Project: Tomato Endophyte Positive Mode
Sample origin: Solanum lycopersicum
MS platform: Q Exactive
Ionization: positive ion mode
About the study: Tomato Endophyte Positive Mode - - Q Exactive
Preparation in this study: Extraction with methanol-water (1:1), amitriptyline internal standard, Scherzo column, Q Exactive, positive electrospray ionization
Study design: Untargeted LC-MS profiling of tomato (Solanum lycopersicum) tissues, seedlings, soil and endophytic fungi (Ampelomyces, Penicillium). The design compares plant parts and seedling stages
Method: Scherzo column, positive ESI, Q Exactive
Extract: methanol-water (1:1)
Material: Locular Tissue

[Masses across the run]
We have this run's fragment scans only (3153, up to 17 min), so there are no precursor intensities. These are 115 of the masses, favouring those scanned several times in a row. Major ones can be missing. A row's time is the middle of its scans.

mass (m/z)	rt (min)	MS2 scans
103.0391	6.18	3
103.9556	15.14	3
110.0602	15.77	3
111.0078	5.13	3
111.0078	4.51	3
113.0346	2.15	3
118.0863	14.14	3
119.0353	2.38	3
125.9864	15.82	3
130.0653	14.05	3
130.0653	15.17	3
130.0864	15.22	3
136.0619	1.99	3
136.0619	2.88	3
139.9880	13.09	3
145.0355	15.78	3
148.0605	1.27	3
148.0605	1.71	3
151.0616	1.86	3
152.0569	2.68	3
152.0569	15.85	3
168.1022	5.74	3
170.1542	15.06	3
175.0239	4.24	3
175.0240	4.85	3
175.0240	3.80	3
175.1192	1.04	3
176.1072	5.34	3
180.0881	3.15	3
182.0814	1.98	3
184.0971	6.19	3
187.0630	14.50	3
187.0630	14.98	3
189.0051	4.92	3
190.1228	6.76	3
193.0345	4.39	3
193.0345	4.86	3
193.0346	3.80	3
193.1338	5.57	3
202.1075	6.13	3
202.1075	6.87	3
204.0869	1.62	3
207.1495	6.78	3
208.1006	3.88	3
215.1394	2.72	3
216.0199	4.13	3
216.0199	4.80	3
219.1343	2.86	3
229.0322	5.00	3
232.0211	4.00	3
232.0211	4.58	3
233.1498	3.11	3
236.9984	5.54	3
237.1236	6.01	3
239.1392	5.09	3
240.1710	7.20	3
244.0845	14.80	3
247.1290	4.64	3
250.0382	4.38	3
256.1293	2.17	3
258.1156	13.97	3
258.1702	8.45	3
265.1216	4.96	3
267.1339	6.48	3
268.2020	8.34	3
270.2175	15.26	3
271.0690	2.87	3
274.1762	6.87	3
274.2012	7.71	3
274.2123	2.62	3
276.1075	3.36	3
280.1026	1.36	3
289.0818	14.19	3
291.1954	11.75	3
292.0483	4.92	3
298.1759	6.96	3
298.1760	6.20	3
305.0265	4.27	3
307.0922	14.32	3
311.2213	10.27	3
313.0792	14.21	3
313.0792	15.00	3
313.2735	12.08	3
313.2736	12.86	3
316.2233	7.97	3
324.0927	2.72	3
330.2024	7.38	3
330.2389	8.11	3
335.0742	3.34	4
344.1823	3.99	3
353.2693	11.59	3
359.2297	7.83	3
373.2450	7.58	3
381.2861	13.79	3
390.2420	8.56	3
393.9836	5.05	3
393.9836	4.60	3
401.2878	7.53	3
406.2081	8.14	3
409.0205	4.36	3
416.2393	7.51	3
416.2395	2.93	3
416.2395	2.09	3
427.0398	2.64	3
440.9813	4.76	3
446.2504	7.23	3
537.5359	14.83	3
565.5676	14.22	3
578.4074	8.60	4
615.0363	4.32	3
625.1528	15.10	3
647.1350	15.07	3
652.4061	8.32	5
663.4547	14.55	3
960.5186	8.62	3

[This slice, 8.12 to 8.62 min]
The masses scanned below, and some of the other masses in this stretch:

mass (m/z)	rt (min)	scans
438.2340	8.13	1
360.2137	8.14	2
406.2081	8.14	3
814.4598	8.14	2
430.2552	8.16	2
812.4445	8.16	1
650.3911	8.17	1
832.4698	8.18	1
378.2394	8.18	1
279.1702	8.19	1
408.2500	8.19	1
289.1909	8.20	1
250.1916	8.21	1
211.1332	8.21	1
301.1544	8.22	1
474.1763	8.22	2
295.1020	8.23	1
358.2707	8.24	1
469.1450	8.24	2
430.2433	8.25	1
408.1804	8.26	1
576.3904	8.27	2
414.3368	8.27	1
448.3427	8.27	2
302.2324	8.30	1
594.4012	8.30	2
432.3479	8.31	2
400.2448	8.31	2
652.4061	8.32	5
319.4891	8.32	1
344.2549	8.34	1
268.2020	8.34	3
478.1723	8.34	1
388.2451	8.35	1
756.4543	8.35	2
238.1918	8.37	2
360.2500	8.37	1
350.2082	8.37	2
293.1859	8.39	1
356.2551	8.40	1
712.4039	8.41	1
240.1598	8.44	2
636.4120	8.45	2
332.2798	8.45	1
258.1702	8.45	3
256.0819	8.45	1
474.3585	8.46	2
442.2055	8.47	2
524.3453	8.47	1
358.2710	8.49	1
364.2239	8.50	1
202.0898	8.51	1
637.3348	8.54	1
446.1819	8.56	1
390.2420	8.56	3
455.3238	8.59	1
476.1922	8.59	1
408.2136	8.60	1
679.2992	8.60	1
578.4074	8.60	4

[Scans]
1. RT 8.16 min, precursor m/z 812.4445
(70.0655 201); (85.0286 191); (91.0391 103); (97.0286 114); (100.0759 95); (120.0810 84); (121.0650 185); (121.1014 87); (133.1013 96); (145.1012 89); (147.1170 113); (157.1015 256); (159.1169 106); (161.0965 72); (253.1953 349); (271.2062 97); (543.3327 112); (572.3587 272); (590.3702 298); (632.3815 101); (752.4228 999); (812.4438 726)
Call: Ion formula probably C41H66NO15+.
Assigned peaks: 70.0655 C4H8N+; 85.0286 C4H5O2+; 91.0391 C3H7O3+; 97.0286 C5H5O2+; 100.0759 C5H10NO+; 120.0810 C8H10N+; 121.0650 C8H9O+; 121.1014 C9H13+; 133.1013 C10H13+; 145.1012 C11H13+; 147.1170 C11H15+; 157.1015 C12H13+; 159.1169 C12H15+; 161.0965 C11H13O+; 253.1953 C19H25+; 271.2062 C19H27O+; 543.3327 C32H47O7+; 572.3587 C33H50NO7+; 590.3702 C33H52NO8+; 632.3815 C35H54NO9+ loss of C6H12O6; 752.4228 C39H62NO13+ loss of C2H4O2; 812.4438 C41H66NO15+ precursor

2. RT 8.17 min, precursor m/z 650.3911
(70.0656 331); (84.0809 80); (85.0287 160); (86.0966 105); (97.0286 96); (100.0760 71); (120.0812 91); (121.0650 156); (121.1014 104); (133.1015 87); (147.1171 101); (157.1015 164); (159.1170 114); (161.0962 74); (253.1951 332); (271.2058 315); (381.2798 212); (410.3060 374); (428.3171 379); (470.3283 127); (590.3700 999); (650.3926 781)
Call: Likely formula C35H55NO10 ([M+H]+, ion C35H56NO10+). Likely class: Steroids and steroid derivatives.
Assigned peaks: 70.0656 C4H8N+; 84.0809 C5H10N+; 85.0287 C4H5O2+; 86.0966 C5H12N+; 97.0286 C5H5O2+; 100.0760 C5H10NO+; 120.0812 C8H10N+; 121.0650 C8H9O+; 121.1014 C9H13+; 133.1015 C10H13+; 147.1171 C11H15+; 157.1015 C12H13+; 159.1170 C12H15+; 161.0962 C11H13O+; 253.1951 C19H25+; 271.2058 C19H27O+; 381.2798 C26H37O2+; 410.3060 C27H40NO2+; 428.3171 C27H42NO3+; 470.3283 C29H44NO4+ loss of C6H12O6; 590.3700 C33H52NO8+ loss of C2H4O2; 650.3926 C35H56NO10+ precursor

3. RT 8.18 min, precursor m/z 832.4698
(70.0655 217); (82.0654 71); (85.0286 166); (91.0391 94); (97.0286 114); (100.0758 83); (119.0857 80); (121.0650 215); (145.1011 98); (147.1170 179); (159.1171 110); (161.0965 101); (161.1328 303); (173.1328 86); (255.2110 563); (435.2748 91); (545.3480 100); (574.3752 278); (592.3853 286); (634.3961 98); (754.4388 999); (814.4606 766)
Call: Ion formula probably C41H70NO16+.
Assigned peaks: 70.0655 C4H8N+; 82.0654 C5H8N+; 85.0286 C4H5O2+; 91.0391 C3H7O3+; 97.0286 C5H5O2+; 100.0758 C5H10NO+; 119.0857 C9H11+; 121.0650 C8H9O+; 145.1011 C11H13+; 147.1170 C11H15+; 159.1171 C12H15+; 161.0965 C11H13O+; 161.1328 C12H17+; 173.1328 C13H17+; 255.2110 C19H27+; 435.2748 C25H39O6+; 545.3480 C32H49O7+; 574.3752 C33H52NO7+; 592.3853 C33H54NO8+; 634.3961 C35H56NO9+ loss of C6H14O7; 754.4388 C39H64NO13+ loss of C2H6O3; 814.4606 C41H68NO15+ loss of H2O

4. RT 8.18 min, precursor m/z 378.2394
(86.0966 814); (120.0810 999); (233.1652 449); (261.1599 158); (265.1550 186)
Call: [M+H]+ of C20H31N3O4; a weak lead is Ile-Phe-Val, CCC(C)C(N)C(=O)NC(Cc1ccccc1)C(=O)NC(C(=O)O)C(C)C or something close to it.
Assigned peaks: 86.0966 C5H12N+; 120.0810 C8H10N+; 233.1652 C14H21N2O+ loss of C6H11NO3; 261.1599 C15H21N2O2+ loss of C5H11NO2; 265.1550 C14H21N2O3+ loss of C6H11NO

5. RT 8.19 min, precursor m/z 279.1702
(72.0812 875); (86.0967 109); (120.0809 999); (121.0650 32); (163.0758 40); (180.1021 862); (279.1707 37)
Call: [M+H]+ of C15H22N2O3; a weak lead is COC(=O)C(Cc1ccccc1)NC(=O)C(N)C(C)C or something close to it. Likely class: Carboxylic acids and derivatives.
Assigned peaks: 72.0812 C4H10N+; 86.0967 C5H12N+ loss of C10H11NO3; 120.0809 C8H10N+ loss of C7H13NO3; 163.0758 C10H11O2+ loss of C5H12N2O; 180.1021 C10H14NO2+ loss of C5H9NO; 279.1707 C15H23N2O3+ precursor

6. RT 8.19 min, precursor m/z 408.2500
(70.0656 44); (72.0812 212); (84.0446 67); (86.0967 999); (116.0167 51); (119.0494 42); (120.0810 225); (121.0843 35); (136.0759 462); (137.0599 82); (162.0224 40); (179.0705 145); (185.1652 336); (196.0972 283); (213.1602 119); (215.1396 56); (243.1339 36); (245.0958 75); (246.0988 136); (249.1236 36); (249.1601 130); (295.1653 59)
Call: Likely formula C21H33N3O5 ([M+H]+, ion C21H34N3O5+). Likely class: Polypeptides.
Assigned peaks: 70.0656 C4H8N+; 72.0812 C4H10N+; 84.0446 C4H6NO+; 86.0967 C5H12N+; 119.0494 C8H7O+; 120.0810 C8H10N+; 136.0759 C8H10NO+; 137.0599 C8H9O2+; 179.0705 C10H11O3+; 185.1652 C10H21N2O+; 196.0972 C10H14NO3+; 213.1602 C11H21N2O2+ loss of C10H13NO3; 215.1396 C10H19N2O3+ loss of C11H15NO2; 249.1601 C14H21N2O2+ loss of C7H13NO3; 295.1653 C15H23N2O4+ loss of C6H11NO

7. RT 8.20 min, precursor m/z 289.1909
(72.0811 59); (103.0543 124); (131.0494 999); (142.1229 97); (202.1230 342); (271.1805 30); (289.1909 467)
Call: Likely formula C17H24N2O2 ([M+H]+, ion C17H25N2O2+).
Assigned peaks: 72.0811 C4H10N+; 103.0543 C8H7+ loss of C9H18N2O2; 131.0494 C9H7O+ loss of C8H18N2O; 142.1229 C8H16NO+ loss of C9H9NO; 202.1230 C13H16NO+ loss of C4H9NO; 289.1909 C17H25N2O2+ precursor
Possible structures for C17H24N2O2 [M+H]+ (probability): 17% CC(C)C(=O)NCCCCNC(=O)C=Cc1ccccc1; 83% not listed

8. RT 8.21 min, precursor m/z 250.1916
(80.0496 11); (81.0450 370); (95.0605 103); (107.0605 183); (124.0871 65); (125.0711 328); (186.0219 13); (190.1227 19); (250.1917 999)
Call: Ion formula probably C14H24N3O+.
Assigned peaks: 81.0450 C4H5N2+ loss of C10H19NO; 95.0605 C5H7N2+ loss of C9H17NO; 107.0605 C6H7N2+ loss of C8H17NO; 124.0871 C6H10N3+ loss of C8H14O; 125.0711 C6H9N2O+ loss of C8H15N; 190.1227 C12H16NO+ loss of C2H8N2; 250.1917 C14H24N3O+ precursor

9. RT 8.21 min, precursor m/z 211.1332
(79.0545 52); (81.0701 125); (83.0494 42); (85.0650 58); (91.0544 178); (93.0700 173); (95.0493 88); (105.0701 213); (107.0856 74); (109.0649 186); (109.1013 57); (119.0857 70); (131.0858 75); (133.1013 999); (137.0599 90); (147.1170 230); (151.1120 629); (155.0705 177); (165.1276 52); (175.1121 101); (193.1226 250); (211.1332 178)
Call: Neutral formula C12H18O3 ([M+H]+); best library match Jasmonic acid, SMILES CCC=CCC1C(=O)CCC1CC(=O)O.
Assigned peaks: 79.0545 C6H7+ loss of C6H12O3; 81.0701 C6H9+ loss of C6H10O3; 83.0494 C5H7O+ loss of C7H12O2; 85.0650 C5H9O+ loss of C7H10O2; 91.0544 C7H7+ loss of C5H12O3; 93.0700 C7H9+ loss of C5H10O3; 95.0493 C6H7O+ loss of C6H12O2; 105.0701 C8H9+ loss of C4H10O3; 107.0856 C8H11+ loss of C4H8O3; 109.0649 C7H9O+ loss of C5H10O2; 109.1013 C8H13+ loss of C4H6O3; 119.0857 C9H11+ loss of C3H8O3; 131.0858 C10H11+; 133.1013 C10H13+ loss of C2H6O3; 137.0599 C8H9O2+ loss of C4H10O; 147.1170 C11H15+ loss of CH2O2 + H2O; 151.1120 C10H15O+ from *C1CCC(=O)C1CC=CCC; 155.0705 C8H11O3+ from *CC1C(=O)CCC1CC(=O)O; 165.1276 C11H17O+ loss of CH2O2; 175.1121 C12H15O+ loss of 2 H2O; 193.1226 C12H17O2+ loss of H2O; 211.1332 C12H19O3+ precursor

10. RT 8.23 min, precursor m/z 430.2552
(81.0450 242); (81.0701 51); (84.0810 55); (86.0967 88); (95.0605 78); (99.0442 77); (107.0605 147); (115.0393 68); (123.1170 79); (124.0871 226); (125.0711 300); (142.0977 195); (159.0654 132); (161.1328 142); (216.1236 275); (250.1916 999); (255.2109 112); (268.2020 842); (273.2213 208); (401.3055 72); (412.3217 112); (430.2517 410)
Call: Likely formula C20H35N3O7 ([M+H]+, ion C20H36N3O7+).
Assigned peaks: 81.0450 C4H5N2+; 81.0701 C6H9+; 84.0810 C5H10N+; 86.0967 C5H12N+; 95.0605 C5H7N2+; 99.0442 C5H7O2+; 107.0605 C6H7N2+; 115.0393 C5H7O3+; 123.1170 C9H15+; 124.0871 C6H10N3+; 125.0711 C6H9N2O+; 142.0977 C6H12N3O+; 159.0654 C7H11O4+; 161.1328 C12H17+; 216.1236 C10H18NO4+; 250.1916 C14H24N3O+ loss of C6H12O6; 255.2109 C19H27+; 268.2020 C14H26N3O2+ loss of C6H10O5; 273.2213 C19H29O+ loss of CH7N3O6; 430.2517 C20H36N3O7+ precursor
Possible structures for C20H35N3O7 [M+H]+ (probability): 22% CCCCCCCC(=O)NC(COC1OC(CO)C(O)C(O)C1O)Cc1cnc[nH]1 (in silico); 78% not listed

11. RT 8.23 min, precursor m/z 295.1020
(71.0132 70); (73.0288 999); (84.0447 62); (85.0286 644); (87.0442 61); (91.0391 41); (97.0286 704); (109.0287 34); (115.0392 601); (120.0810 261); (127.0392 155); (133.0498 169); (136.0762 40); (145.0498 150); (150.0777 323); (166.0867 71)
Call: Precursor loses C6H10O5 to 133.0498, C6H12O6 to 115.0392. Low-mass fragments fit 150.0777 C6H8N5+, 133.0498 C5H9O4+, 127.0392 C6H7O3+, 115.0392 C5H7O3+, 97.0286 C5H5O2+, 87.0442 C4H7O2+, 85.0286 C4H5O2+, 84.0447 C4H6NO+, 73.0288 C3H5O2+, 71.0132 C3H3O2+. Tentative formulas, best first: C11H19O9+ 0.46. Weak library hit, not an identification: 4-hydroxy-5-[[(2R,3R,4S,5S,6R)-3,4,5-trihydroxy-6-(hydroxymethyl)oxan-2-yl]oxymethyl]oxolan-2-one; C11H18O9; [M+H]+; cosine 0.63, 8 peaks. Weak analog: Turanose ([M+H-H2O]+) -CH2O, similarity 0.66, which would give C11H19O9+.

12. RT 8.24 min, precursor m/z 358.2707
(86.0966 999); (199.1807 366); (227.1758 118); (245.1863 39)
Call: Likely formula C18H35N3O4 ([M+H]+, ion C18H36N3O4+).
Assigned peaks: 86.0966 C5H12N+; 199.1807 C11H23N2O+ loss of C7H13NO3; 227.1758 C12H23N2O2+ loss of C6H13NO2
Possible structures for C18H35N3O4 [M+H]+ (probability): 15% Leu-leu-leu, CC(C)CC(N)C(=O)NC(CC(C)C)C(=O)NC(CC(C)C)C(=O)O; 4% Ile-Ile-Ile, CCC(C)C(N)C(=O)NC(C(=O)NC(C(=O)O)C(C)CC)C(C)CC; 81% not listed

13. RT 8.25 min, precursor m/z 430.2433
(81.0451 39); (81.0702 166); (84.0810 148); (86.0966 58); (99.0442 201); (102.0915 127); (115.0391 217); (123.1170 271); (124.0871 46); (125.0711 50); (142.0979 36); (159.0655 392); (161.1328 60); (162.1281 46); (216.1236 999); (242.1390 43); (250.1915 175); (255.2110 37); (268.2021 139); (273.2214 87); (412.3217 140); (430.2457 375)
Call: [M+H]+ of C21H35NO8, probably COC(=O)CCC(=O)OCCN1C(C)(C)CC(OC(=O)CCC(=O)OC)CC1(C)C.
Assigned peaks: 81.0702 C6H9+; 84.0810 C5H10N+ tetrahydropyridinium (piperidine type); 86.0966 C5H12N+; 99.0442 C5H7O2+; 102.0915 C5H12NO+; 115.0391 C5H7O3+ from *C(=O)CCC(=O)OC; 123.1170 C9H15+; 159.0655 C7H11O4+ from *CCOC(=O)CCC(=O)OC; 161.1328 C12H17+; 162.1281 C11H16N+; 216.1236 C10H18NO4+; 242.1390 C12H20NO4+ loss of C9H16O4; 273.2214 C19H29O+ loss of C2H7NO7; 430.2457 C21H36NO8+ precursor
Possible structures for C21H35NO8 [M+H]+ (probability): 74% COC(=O)CCC(=O)OCCN1C(C)(C)CC(OC(=O)CCC(=O)OC)CC1(C)C; 26% not listed

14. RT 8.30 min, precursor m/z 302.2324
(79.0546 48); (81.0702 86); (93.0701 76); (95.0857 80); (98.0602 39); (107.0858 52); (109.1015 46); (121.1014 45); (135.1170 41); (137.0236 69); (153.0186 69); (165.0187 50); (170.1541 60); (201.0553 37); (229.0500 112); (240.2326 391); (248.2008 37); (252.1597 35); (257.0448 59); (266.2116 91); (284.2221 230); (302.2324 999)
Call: C16H32NO4+ fits the precursor's mass; [M+H]+ of C16H31NO4. Structure not assigned.
Assigned peaks: 79.0546 C6H7+; 81.0702 C6H9+; 93.0701 C7H9+; 95.0857 C7H11+; 98.0602 C5H8NO+; 107.0858 C8H11+; 109.1015 C8H13+ loss of C8H19NO4; 121.1014 C9H13+; 135.1170 C10H15+; 170.1541 C10H20NO+ loss of C6H12O3; 240.2326 C15H30NO+ loss of CH2O3; 248.2008 C16H26NO+ loss of 3 H2O; 266.2116 C16H28NO2+ loss of 2 H2O; 284.2221 C16H30NO3+ loss of H2O; 302.2324 C16H32NO4+ precursor

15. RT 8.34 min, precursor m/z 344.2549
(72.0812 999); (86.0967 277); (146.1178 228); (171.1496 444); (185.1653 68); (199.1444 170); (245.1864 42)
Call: Likely formula C17H33N3O4 ([M+H]+, ion C17H34N3O4+). Likely class: Polypeptides.
Assigned peaks: 72.0812 C4H10N+; 86.0967 C5H12N+; 146.1178 C7H16NO2+ loss of C10H18N2O2; 171.1496 C9H19N2O+ loss of C8H15NO3; 185.1653 C10H21N2O+ loss of C7H13NO3; 199.1444 C10H19N2O2+ loss of C7H15NO2; 245.1864 C12H25N2O3+ loss of C5H9NO
Possible structures for C17H33N3O4 [M+H]+ (probability): 10% CCC(C)C(NC(=O)C(NC(=O)C(N)C(C)C)C(C)C)C(=O)OC (in silico); 90% not listed

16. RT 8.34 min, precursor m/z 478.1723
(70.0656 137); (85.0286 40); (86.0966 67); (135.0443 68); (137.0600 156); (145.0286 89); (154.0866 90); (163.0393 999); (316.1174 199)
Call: Likely formula C23H27NO10 ([M+H]+, ion C23H28NO10+). Likely class: Organooxygen compounds.
Assigned peaks: 70.0656 C4H8N+; 86.0966 C5H12N+; 135.0443 C8H7O2+; 137.0600 C8H9O2+; 145.0286 C9H5O2+; 154.0866 C8H12NO2+; 163.0393 C9H7O3+; 316.1174 C17H18NO5+ loss of C6H10O5
Possible structures for C23H27NO10 [M+H]+ (probability): 9% O=C(C=Cc1ccc(O)c(O)c1)NCCc1ccc(OC2OC(CO)C(O)C(O)C2O)c(O)c1 (in silico); 7% O=C(C=Cc1ccc(O)c(OC2OC(CO)C(O)C(O)C2O)c1)NCCc1ccc(O)c(O)c1 (in silico); 3% O=C(C=Cc1ccc(OC2OC(CO)C(O)C(O)C2O)c(O)c1)NCCc1ccc(O)c(O)c1 (in silico); 81% not listed

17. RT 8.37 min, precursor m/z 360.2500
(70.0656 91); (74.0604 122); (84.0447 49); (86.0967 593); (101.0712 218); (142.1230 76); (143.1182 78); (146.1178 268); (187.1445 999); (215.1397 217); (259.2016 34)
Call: Likely formula C17H33N3O5 ([M+H]+, ion C17H34N3O5+). Likely class: Polypeptides.
Assigned peaks: 70.0656 C4H8N+; 74.0604 C3H8NO+; 84.0447 C4H6NO+; 86.0967 C5H12N+; 101.0712 C4H9N2O+; 142.1230 C8H16NO+; 143.1182 C7H15N2O+; 146.1178 C7H16NO2+; 187.1445 C9H19N2O2+ loss of C8H15NO3; 215.1397 C10H19N2O3+ loss of C7H15NO2

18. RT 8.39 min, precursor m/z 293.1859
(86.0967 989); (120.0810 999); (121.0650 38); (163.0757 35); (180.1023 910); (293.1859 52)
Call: Ion formula C16H25N2O3+; adduct and structure open. Likely class: Carboxylic acids and derivatives.
Assigned peaks: 86.0967 C5H12N+; 120.0810 C8H10N+ loss of C8H15NO3; 180.1023 C10H14NO2+ loss of C6H11NO; 293.1859 C16H25N2O3+ precursor

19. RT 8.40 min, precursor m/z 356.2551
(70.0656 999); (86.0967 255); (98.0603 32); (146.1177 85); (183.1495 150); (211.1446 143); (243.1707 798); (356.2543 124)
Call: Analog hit: diprotin A | CCC(C)C(N)C(=O)N1CCCC1C(=O)NC(C(=O)O)C(C)CC | [M+H]+ | delta +14.0157 | +CH2. Formula C18H33N3O4, [M+H]+. Likely change: one more CH2 (methylated form or homolog).
Assigned peaks: 70.0656 C4H8N+; 86.0967 C5H12N+; 98.0603 C5H8NO+; 146.1177 C7H16NO2+; 183.1495 C10H19N2O+ loss of C8H15NO3; 211.1446 C11H19N2O2+ loss of C7H15NO2; 243.1707 C12H23N2O3+ loss of C6H11NO; 356.2543 C18H34N3O4+ precursor

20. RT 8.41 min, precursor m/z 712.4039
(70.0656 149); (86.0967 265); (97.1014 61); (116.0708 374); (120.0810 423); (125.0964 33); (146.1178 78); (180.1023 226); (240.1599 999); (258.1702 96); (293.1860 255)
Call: Low-mass fragments fit 146.1178 C7H16NO2+, 120.0810 C8H10N+, 116.0708 C5H10NO2+, 97.1014 C7H13+, 86.0967 C5H12N+, 70.0656 C4H8N+. No formula scored well. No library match.

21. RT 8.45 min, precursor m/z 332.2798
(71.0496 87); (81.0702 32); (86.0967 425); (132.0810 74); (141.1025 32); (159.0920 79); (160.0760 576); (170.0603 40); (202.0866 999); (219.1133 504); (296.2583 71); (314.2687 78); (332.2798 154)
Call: Ion formula C18H38NO4+; adduct and structure open. This scan alone may not settle the call. Some main peaks are unassigned, so the spectrum may be mixed.

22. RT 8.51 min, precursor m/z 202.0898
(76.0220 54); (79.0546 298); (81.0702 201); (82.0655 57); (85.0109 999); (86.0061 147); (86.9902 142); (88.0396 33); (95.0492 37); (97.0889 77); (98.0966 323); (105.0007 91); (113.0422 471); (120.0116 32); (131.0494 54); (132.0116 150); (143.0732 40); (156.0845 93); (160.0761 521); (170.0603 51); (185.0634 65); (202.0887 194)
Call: Likely formula C9H15NO2S ([M+H]+, ion C9H16NO2S+). Likely class: Carboxylic acids and derivatives.
Assigned peaks: 76.0220 C2H6NS+ loss of C7H10O2; 79.0546 C6H7+ loss of C3H9NO2S; 81.0702 C6H9+ loss of C3H7NO2S; 82.0655 C5H8N+ loss of C4H8O2S; 85.0109 C4H5S+ loss of C5H11NO2; 86.0061 C3H4NS+ loss of C6H12O2; 86.9902 C3H3OS+ loss of C6H13NO; 98.0966 C6H12N+ loss of C3H4O2S; 105.0007 C3H5O2S+ loss of C6H11N; 113.0422 C6H9S+ loss of C3H7NO2; 132.0116 C4H6NO2S+ loss of C5H10; 156.0845 C8H14NS+ loss of CH2O2; 185.0634 C9H13O2S+ loss of NH3; 202.0887 C9H16NO2S+ precursor
Possible structures for C9H15NO2S [M+H]+ (probability): 14% C=CCCCC1NC(C(=O)O)CS1 (in silico); 86% not listed

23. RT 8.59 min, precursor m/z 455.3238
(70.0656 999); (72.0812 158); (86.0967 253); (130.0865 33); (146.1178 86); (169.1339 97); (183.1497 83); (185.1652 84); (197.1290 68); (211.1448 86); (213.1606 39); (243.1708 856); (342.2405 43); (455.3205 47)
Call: Likely formula C23H42N4O5 ([M+H]+, ion C23H43N4O5+). Likely class: Polypeptides. This scan alone may not settle the call.
Assigned peaks: 70.0656 C4H8N+; 72.0812 C4H10N+; 86.0967 C5H12N+; 146.1178 C7H16NO2+; 169.1339 C9H17N2O+; 183.1497 C10H19N2O+; 185.1652 C10H21N2O+; 197.1290 C10H17N2O2+; 211.1448 C11H19N2O2+; 243.1708 C12H23N2O3+; 455.3205 C23H43N4O5+ precursor

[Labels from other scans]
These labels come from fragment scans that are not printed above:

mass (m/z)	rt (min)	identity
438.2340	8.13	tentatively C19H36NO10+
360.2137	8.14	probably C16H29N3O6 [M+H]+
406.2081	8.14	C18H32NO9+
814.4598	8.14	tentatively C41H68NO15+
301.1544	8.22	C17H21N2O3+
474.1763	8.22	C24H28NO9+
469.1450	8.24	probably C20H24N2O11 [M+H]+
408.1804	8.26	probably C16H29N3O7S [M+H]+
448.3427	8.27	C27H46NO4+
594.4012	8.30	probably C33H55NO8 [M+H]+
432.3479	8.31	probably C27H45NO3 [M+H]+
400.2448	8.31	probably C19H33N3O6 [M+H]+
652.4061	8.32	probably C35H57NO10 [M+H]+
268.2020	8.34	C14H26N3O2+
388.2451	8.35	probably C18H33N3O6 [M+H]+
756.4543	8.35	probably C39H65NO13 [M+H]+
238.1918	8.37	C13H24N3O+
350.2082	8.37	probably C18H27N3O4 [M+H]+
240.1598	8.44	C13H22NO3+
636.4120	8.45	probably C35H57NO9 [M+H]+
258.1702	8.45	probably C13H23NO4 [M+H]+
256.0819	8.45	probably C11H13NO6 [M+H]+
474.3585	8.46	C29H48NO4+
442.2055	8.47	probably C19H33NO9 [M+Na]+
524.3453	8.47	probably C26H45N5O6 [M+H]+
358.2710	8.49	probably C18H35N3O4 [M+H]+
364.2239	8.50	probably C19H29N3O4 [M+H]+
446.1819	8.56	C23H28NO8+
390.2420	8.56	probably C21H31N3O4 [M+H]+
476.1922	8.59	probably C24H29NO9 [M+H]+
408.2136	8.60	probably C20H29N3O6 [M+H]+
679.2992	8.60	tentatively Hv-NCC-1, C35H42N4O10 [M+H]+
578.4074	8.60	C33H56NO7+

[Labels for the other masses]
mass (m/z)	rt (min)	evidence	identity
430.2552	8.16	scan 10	probably C20H35N3O7 [M+H]+
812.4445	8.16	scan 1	tentatively C41H66NO15+
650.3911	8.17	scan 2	probably C35H55NO10 [M+H]+
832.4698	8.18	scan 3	tentatively C41H70NO16+
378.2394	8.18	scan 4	tentatively Ile-Phe-Val or an isomer, C20H31N3O4 [M+H]+
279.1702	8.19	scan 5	tentatively COC(=O)C(Cc1ccccc1)NC(=O)C(N)C(C)C or an isomer, C15H22N2O3 [M+H]+
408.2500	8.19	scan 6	probably C21H33N3O5 [M+H]+
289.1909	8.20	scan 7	probably C17H24N2O2 [M+H]+
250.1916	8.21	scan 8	tentatively C14H24N3O+
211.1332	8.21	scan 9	putatively Jasmonic acid, C12H18O3 [M+H]+
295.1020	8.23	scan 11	unassigned
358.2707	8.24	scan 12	probably C18H35N3O4 [M+H]+
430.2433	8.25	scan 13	likely COC(=O)CCC(=O)OCCN1C(C)(C)CC(OC(=O)CCC(=O)OC)CC1(C)C, C21H35NO8 [M+H]+, usually a lab contaminant
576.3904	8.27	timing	probably [M+H-H2O]+ of the molecule that gives 594.4012 (C33H55NO8)
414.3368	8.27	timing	probably [M+H-H2O]+ of the molecule that gives 432.3479 (C27H45NO3)
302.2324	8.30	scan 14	probably C16H31NO4 [M+H]+
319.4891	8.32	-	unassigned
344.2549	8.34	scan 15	probably C17H33N3O4 [M+H]+
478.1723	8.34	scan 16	probably C23H27NO10 [M+H]+
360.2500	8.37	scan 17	probably C17H33N3O5 [M+H]+
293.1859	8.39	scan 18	C16H25N2O3+
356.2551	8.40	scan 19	probably C18H33N3O4 [M+H]+
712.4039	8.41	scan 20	unassigned
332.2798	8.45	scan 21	probably C18H38NO4+ (the spectrum may be mixed)
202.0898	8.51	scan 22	probably C9H15NO2S [M+H]+
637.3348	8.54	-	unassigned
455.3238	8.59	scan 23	probably C23H42N4O5 [M+H]+

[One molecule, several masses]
- At 8.30 min, 2 masses probably come from one molecule, C33H55NO8: 594.4012 [M+H]+ and 576.3904 [M+H-H2O]+.
- At 8.31 min, 2 masses probably come from one molecule, C27H45NO3: 432.3479 [M+H]+ and 414.3368 [M+H-H2O]+.